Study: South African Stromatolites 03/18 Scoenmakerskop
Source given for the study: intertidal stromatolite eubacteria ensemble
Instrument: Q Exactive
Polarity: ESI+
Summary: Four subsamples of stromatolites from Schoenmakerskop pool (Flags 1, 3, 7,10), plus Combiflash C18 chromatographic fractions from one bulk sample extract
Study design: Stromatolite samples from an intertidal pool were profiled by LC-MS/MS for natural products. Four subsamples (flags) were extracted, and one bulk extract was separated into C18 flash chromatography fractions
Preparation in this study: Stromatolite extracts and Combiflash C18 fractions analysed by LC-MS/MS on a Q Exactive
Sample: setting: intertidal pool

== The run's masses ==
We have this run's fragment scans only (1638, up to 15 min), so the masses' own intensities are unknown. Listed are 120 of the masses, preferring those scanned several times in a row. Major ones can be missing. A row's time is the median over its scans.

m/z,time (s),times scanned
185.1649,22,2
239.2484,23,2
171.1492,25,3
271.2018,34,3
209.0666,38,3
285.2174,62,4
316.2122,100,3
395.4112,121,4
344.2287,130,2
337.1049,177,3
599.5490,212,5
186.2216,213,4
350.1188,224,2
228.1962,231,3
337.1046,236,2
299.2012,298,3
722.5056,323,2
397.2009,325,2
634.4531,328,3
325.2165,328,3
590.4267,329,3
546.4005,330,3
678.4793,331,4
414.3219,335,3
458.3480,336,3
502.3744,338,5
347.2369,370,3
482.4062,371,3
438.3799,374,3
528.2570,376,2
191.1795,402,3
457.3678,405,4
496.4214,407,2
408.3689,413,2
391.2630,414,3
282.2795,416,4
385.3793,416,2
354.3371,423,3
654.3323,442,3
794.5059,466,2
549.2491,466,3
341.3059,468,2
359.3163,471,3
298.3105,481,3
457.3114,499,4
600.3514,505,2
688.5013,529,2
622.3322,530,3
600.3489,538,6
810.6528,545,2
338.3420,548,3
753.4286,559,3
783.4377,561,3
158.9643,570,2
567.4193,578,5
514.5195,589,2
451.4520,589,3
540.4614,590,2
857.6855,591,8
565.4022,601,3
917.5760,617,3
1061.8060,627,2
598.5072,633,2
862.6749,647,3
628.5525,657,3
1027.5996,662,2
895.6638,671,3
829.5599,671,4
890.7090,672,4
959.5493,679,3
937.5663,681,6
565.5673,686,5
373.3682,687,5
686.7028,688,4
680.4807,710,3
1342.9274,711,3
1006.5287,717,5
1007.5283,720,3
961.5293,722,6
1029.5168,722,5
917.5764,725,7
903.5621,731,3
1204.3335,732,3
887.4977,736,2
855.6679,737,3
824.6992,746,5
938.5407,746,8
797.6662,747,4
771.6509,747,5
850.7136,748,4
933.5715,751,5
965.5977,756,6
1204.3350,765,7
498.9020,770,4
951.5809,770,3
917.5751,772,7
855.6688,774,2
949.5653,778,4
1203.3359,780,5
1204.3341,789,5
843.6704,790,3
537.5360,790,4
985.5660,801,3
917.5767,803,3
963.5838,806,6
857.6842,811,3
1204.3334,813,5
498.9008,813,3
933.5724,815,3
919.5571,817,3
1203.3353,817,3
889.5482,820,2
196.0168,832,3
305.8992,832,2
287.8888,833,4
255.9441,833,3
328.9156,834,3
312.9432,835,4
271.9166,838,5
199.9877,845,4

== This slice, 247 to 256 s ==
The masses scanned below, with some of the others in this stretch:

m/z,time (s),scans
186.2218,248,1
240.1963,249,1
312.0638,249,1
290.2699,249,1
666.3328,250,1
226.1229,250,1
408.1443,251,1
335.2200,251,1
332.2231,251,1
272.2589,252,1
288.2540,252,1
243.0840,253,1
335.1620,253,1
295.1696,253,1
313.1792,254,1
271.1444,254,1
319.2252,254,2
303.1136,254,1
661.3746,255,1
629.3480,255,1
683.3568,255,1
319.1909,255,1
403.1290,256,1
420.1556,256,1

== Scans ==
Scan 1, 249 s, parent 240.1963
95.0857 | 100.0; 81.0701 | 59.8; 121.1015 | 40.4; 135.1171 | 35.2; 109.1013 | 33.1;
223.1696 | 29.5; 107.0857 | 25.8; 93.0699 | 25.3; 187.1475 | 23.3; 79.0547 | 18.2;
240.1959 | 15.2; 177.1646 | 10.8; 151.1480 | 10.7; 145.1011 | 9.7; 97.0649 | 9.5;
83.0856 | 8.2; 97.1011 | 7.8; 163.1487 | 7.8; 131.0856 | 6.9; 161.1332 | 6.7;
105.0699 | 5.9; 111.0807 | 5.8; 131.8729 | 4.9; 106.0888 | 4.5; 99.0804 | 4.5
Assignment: Composition C14H26NO2+; not identified further. (p = 0.99).
Peak assignments:
m/z 240.1959 C14H26NO2+ (precursor)
m/z 223.1696 C14H23O2+ loss of NH3
m/z 187.1475 C14H19+ loss of 2 H2O + NH3
m/z 177.1646 C13H21+ loss of CH5NO2
m/z 163.1487 C12H19+ loss of C2H7NO2
m/z 161.1332 C12H17+
m/z 151.1480 C11H19+ loss of C3H7NO2
m/z 145.1011 C11H13+
m/z 135.1171 C10H15+
m/z 131.0856 C10H11+
m/z 121.1015 C9H13+
m/z 111.0807 C7H11O+
m/z 109.1013 C8H13+
m/z 107.0857 C8H11+
m/z 105.0699 C8H9+
m/z 99.0804 C6H11O+
m/z 97.1011 C7H13+
m/z 97.0649 C6H9O+
m/z 95.0857 C7H11+
m/z 93.0699 C7H9+
m/z 83.0856 C6H11+
m/z 81.0701 C6H9+
m/z 79.0547 C6H7+

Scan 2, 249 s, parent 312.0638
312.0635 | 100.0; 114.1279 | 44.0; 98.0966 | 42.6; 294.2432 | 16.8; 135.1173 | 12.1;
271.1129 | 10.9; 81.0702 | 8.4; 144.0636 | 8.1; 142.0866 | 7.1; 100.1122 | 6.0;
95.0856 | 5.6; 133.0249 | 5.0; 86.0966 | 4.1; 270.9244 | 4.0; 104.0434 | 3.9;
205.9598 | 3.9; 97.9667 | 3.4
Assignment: Composition C18H11NNaO3+; not identified further. This ion alone may not settle the call.

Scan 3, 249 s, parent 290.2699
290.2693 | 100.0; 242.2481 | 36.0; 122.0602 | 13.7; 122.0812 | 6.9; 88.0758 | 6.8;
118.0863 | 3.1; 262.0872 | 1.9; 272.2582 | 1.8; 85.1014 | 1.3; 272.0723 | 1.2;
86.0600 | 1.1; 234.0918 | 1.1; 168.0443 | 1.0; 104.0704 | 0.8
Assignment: Ion C16H36NO3+, likely [M+H]+ of C16H35NO3; structure open. (p = 0.77). Likely class: Organonitrogen compounds.
Peak assignments:
m/z 290.2693 C16H36NO3+ (precursor)
m/z 272.2582 C16H34NO2+ loss of H2O
m/z 242.2481 C15H32NO+ loss of CH4O2
m/z 122.0812 C4H12NO3+
m/z 118.0863 C5H12NO2+
m/z 88.0758 C4H10NO+

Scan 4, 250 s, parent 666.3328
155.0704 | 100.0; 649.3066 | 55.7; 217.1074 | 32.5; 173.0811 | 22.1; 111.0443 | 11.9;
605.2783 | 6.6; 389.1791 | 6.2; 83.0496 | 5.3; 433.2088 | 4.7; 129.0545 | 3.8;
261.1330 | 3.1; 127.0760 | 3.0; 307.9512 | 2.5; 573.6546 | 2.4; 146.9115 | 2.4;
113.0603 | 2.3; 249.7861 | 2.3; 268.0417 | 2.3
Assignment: Ion C30H52NO15+, likely [M+NH4]+ of C30H48O15; structure open. (p = 0.94). Likely class: Carboxylic acids and derivatives.
Peak assignments:
m/z 649.3066 C30H49O15+ loss of NH3
m/z 433.2088 C20H33O10+
m/z 217.1074 C10H17O5+
m/z 173.0811 C8H13O4+
m/z 155.0704 C8H11O3+
m/z 111.0443 C6H7O2+
m/z 83.0496 C5H7O+
Possible structures for C30H48O15 [M+NH4]+ (probability):
O=C1CCCCC(=O)OCCOCCOC(=O)CCCCC(=O)OCCOCCOC(=O)CCCCC(=O)OCCOCCO1 (in silico): 0.21
other: 0.79

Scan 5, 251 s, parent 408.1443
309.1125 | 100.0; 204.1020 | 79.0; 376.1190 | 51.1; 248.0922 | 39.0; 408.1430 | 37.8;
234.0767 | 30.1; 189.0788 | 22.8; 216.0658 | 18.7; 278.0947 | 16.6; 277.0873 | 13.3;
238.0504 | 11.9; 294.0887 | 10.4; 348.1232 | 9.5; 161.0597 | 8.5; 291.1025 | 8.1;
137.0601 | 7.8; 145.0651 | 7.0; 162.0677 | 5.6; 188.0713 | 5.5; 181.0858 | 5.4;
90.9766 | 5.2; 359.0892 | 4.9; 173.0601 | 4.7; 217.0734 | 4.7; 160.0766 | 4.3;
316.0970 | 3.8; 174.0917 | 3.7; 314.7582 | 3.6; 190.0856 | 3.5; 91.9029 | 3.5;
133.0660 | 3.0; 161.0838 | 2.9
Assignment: Ion C23H22NO6+, likely [M+H]+ of C23H21NO6; structure open. (p = 0.74).
Peak assignments:
m/z 408.1430 C23H22NO6+ (precursor)
m/z 376.1190 C22H18NO5+ loss of CH4O
m/z 348.1232 C21H18NO4+ loss of C2H4O2
m/z 309.1125 C19H17O4+ loss of C4H5NO2
m/z 294.0887 C18H14O4+•
m/z 291.1025 C19H15O3+
m/z 278.0947 C18H14O3+•
m/z 277.0873 C18H13O3+
m/z 248.0922 C13H14NO4+
m/z 238.0504 C14H8NO3+
m/z 234.0767 C12H12NO4+
m/z 216.0658 C12H10NO3+
m/z 204.1020 C12H14NO2+
m/z 189.0788 C11H11NO2+•
m/z 188.0713 C11H10NO2+
m/z 181.0858 C10H13O3+
m/z 173.0601 C11H9O2+
m/z 161.0597 C10H9O2+
m/z 160.0766 C10H10NO+
m/z 145.0651 C10H9O+
m/z 137.0601 C8H9O2+

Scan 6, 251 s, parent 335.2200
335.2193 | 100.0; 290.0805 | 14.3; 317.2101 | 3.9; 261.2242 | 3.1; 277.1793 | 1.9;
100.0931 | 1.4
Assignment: Best ion formula, uncertain: C18H32NaO4+. This ion alone may not settle the call.

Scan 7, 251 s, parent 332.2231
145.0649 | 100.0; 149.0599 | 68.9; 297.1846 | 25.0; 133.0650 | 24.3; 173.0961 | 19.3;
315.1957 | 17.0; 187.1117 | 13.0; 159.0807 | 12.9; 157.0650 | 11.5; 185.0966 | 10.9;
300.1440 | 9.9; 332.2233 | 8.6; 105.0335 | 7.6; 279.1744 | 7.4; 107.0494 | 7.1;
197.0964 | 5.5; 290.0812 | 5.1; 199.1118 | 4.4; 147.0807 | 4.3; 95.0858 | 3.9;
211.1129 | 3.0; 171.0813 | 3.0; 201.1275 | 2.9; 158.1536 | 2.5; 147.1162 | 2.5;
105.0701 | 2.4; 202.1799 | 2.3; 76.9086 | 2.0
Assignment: Best ion formula, uncertain: C20H30NO3+. (p = 0.69).
Peak assignments:
m/z 332.2233 C20H30NO3+ (precursor)
m/z 315.1957 C20H27O3+ loss of NH3
m/z 297.1846 C20H25O2+ loss of H2O + NH3
m/z 279.1744 C20H23O+ loss of 2 H2O + NH3
m/z 199.1118 C14H15O+
m/z 187.1117 C13H15O+
m/z 185.0966 C13H13O+
m/z 173.0961 C12H13O+
m/z 159.0807 C11H11O+
m/z 157.0650 C11H9O+
m/z 149.0599 C9H9O2+
m/z 147.0807 C10H11O+
m/z 145.0649 C10H9O+
m/z 133.0650 C9H9O+
m/z 107.0494 C7H7O+
m/z 105.0335 C7H5O+

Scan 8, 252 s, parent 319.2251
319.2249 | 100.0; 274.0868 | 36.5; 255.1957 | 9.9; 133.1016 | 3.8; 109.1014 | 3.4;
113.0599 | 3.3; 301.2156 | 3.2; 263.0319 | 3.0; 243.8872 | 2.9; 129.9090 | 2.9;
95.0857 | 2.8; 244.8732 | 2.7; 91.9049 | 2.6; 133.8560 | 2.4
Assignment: Composition C18H32NaO3+; not identified further. This ion alone may not settle the call.

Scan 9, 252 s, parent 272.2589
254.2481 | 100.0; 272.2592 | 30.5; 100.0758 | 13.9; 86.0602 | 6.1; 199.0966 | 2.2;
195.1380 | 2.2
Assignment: Ion C16H34NO2+, likely [M+H]+ of C16H33NO2; structure open. (p = 0.80).
Peak assignments:
m/z 272.2592 C16H34NO2+ (precursor)
m/z 254.2481 C16H32NO+ loss of H2O
m/z 100.0758 C5H10NO+
m/z 86.0602 C4H8NO+
Possible structures for C16H33NO2 [M+H]+ (probability):
CCCCCCCCCCCCN1CCOC(O)C1 (in silico): 0.11
other: 0.89

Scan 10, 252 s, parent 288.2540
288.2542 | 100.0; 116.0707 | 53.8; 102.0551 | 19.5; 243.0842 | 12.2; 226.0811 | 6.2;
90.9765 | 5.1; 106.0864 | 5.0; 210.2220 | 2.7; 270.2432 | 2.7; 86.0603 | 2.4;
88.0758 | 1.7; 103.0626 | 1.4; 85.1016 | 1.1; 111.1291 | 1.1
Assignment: Tentatively 2-(dodecylamino)-3-hydroxybutanoic acid, CCCCCCCCCCCCNC(C(=O)O)C(C)O or a related isomer (C16H33NO3, [M+H]+). (p = 0.57).
Peak assignments:
m/z 288.2542 C16H34NO3+ (precursor)
m/z 270.2432 C16H32NO2+ loss of H2O
m/z 210.2220 C14H28N+ loss of C2H6O3
m/z 116.0707 C5H10NO2+
m/z 106.0864 C4H12NO2+
m/z 102.0551 C4H8NO2+
m/z 86.0603 C4H8NO+

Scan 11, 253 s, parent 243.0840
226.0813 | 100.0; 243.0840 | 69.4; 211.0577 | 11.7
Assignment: Best ion formula, uncertain: C15H15OS+. (p = 0.84).
Peak assignments:
m/z 243.0840 C15H15OS+ (precursor)
m/z 226.0813 C15H14S+•
m/z 211.0577 C14H11S+ loss of CH4O
Possible structures for C15H14OS [M+H]+ (probability):
2-ethyl-8-methyldibenzothiophene 5-oxide, CCc1ccc2c(c1)-c1cc(C)ccc1S2=O: 0.15
9,9-dimethylthioxanthene 10-oxide, CC1(C)c2ccccc2S(=O)c2ccccc21: 0.11
3-ethyl-7-methyldibenzothiophene 5-oxide, CCc1ccc2c(c1)S(=O)c1cc(C)ccc1-2: 0.04
other: 0.70

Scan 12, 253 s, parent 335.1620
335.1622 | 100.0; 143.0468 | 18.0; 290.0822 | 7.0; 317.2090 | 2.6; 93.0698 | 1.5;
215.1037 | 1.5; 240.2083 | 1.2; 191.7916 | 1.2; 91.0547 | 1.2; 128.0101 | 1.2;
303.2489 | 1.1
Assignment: [M+Na]+ of C20H24O3; best candidate, uncertain: trenbolone acetate, CC(=O)OC1CCC2C3CCC4=CC(=O)CCC4=C3C=CC12C. (p = 0.53).
Peak assignments:
m/z 335.1622 C20H24NaO3+ (precursor)
m/z 215.1037 C12H16NaO2+
m/z 143.0468 C8H8NaO+
m/z 93.0698 C7H9+
m/z 91.0547 C7H7+
Possible structures for C20H24O3 [M+Na]+ (probability):
trenbolone acetate, CC(=O)OC1CCC2C3CCC4=CC(=O)CCC4=C3C=CC12C: 0.53
other: 0.47

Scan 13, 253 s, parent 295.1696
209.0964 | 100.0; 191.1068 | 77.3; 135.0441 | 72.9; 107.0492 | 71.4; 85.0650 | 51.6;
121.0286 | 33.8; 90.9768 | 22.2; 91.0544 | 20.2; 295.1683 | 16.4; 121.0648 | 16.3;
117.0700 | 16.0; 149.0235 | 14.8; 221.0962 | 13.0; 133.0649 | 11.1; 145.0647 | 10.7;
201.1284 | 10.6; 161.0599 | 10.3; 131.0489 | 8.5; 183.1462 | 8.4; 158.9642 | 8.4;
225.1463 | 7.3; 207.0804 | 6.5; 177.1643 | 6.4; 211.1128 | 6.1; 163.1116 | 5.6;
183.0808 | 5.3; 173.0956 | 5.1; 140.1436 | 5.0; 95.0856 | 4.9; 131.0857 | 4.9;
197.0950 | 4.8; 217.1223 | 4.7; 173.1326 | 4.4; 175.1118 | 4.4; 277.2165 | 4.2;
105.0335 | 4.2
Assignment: Composition C20H23O2+; not identified further. (p = 0.94).
Peak assignments:
m/z 295.1683 C20H23O2+ (precursor)
m/z 221.0962 C16H13O+ loss of C4H10O
m/z 217.1223 C14H17O2+ loss of C6H6
m/z 211.1128 C15H15O+ loss of C5H8O
m/z 209.0964 C15H13O+ loss of C5H10O
m/z 207.0804 C15H11O+ loss of C5H12O
m/z 201.1284 C14H17O+ loss of C6H6O
m/z 191.1068 C12H15O2+
m/z 183.0808 C13H11O+
m/z 175.1118 C12H15O+
m/z 173.1326 C13H17+
m/z 173.0956 C12H13O+
m/z 163.1116 C11H15O+
m/z 161.0599 C10H9O2+
m/z 145.0647 C10H9O+
m/z 135.0441 C8H7O2+
m/z 133.0649 C9H9O+
m/z 131.0857 C10H11+
m/z 131.0489 C9H7O+
m/z 121.0648 C8H9O+
m/z 121.0286 C7H5O2+
m/z 117.0700 C9H9+
m/z 107.0492 C7H7O+
m/z 105.0335 C7H5O+
m/z 95.0856 C7H11+
m/z 91.0544 C7H7+
m/z 85.0650 C5H9O+

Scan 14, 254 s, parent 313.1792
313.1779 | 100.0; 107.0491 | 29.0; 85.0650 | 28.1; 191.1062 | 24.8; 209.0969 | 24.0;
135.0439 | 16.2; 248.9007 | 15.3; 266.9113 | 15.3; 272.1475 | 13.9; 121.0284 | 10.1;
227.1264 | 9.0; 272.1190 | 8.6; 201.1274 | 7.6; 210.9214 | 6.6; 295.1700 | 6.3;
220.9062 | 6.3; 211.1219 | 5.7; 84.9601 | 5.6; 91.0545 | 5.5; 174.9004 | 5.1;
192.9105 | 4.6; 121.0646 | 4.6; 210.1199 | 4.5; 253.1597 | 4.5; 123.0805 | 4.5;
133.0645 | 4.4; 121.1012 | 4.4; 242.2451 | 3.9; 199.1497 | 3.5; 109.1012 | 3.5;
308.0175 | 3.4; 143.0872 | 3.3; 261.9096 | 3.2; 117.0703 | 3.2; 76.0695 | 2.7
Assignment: Appears at about the same time as scan 12, and the two masses fit one molecule, C20H24O3, as [M+Na]+ there and [M+H]+ here. Without that clue: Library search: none. Formula candidates: C20H25O3+, score 0.74. Assuming C20H25O3+: peaks explained: 295.1700 C20H23O2+, 253.1597 C18H21O+, 209.0969 C15H13O+, 201.1274 C14H17O+, 191.1062 C12H15O2+, 135.0439 C8H7O2+, 133.0645 C9H9O+, 123.0805 C8H11O+, 121.1012 C9H13+, 121.0646 C8H9O+, 121.0284 C7H5O2+, 117.0703 C9H9+, 109.1012 C8H13+, 107.0491 C7H7O+, 91.0545 C7H7+, 85.0650 C5H9O+.

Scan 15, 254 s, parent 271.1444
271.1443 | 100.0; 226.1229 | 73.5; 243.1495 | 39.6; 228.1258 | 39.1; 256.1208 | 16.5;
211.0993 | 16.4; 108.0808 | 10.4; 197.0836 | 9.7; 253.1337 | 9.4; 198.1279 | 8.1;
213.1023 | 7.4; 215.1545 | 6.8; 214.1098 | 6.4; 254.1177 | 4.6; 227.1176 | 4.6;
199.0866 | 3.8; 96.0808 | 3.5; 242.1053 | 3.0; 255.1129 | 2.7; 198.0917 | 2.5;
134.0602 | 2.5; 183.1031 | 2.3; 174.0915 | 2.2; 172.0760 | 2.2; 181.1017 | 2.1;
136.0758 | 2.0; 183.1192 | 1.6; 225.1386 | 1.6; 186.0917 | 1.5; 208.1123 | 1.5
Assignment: Ion C16H19N2O2+, likely [M+H]+ of C16H18N2O2; structure open. (p = 0.92).
Peak assignments:
m/z 271.1443 C16H19N2O2+ (precursor)
m/z 256.1208 C15H16N2O2+•
m/z 254.1177 C16H16NO2+ loss of NH3
m/z 253.1337 C16H17N2O+ loss of H2O
m/z 243.1495 C15H19N2O+ loss of CO
m/z 228.1258 C14H16N2O+•
m/z 227.1176 C14H15N2O+ loss of C2H4O
m/z 226.1229 C15H16NO+ loss of CH3NO
m/z 215.1545 C14H19N2+ loss of C2O2
m/z 213.1023 C13H13N2O+ loss of C3H6O
m/z 211.0993 C14H13NO+•
m/z 199.0866 C12H11N2O+ loss of C4H8O
m/z 198.1279 C14H16N+ loss of C2H3NO2
m/z 197.0836 C13H11NO+•
m/z 108.0808 C7H10N+
m/z 96.0808 C6H10N+

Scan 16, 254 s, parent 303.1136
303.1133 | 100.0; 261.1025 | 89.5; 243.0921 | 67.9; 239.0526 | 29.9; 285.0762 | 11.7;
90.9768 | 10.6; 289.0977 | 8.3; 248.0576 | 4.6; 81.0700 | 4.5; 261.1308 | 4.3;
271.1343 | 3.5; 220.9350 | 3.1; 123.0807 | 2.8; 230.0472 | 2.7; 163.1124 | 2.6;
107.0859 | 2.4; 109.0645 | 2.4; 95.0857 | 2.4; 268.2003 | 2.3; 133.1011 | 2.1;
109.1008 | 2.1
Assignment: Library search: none. No formula scored well. Precursor loses C2H2O to 261.1025, C2H4O2 to 243.0921.

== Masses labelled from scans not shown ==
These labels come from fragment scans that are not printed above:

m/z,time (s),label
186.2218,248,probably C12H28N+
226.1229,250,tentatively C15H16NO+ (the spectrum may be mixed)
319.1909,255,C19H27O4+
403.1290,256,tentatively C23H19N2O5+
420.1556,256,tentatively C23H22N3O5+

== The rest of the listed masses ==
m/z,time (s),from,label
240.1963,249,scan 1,C14H26NO2+
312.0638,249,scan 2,probably C18H11NNaO3+
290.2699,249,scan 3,probably C16H35NO3 [M+H]+
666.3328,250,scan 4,probably C30H48O15 [M+NH4]+
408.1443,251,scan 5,probably C23H21NO6 [M+H]+
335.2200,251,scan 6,tentatively C18H32NaO4+
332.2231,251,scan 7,tentatively C20H30NO3+
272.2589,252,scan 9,probably C16H33NO2 [M+H]+
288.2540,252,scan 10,"tentatively 2-(dodecylamino)-3-hydroxybutanoic acid or an isomer, C16H33NO3 [M+H]+"
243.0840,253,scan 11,tentatively C15H15OS+
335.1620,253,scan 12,"tentatively trenbolone acetate, C20H24O3 [M+Na]+"
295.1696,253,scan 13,C20H23O2+
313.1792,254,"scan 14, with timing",probably [M+H]+ of the molecule that gives 335.1620 (tentatively trenbolone acetate)
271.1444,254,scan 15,probably C16H18N2O2 [M+H]+
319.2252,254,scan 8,probably C18H32NaO3+
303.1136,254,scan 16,no label
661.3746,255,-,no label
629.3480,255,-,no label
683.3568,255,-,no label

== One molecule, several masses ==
- At 253 s, 2 masses probably come from one molecule, tentatively trenbolone acetate (C20H24O3): 335.1620 [M+Na]+ and 313.1792 [M+H]+.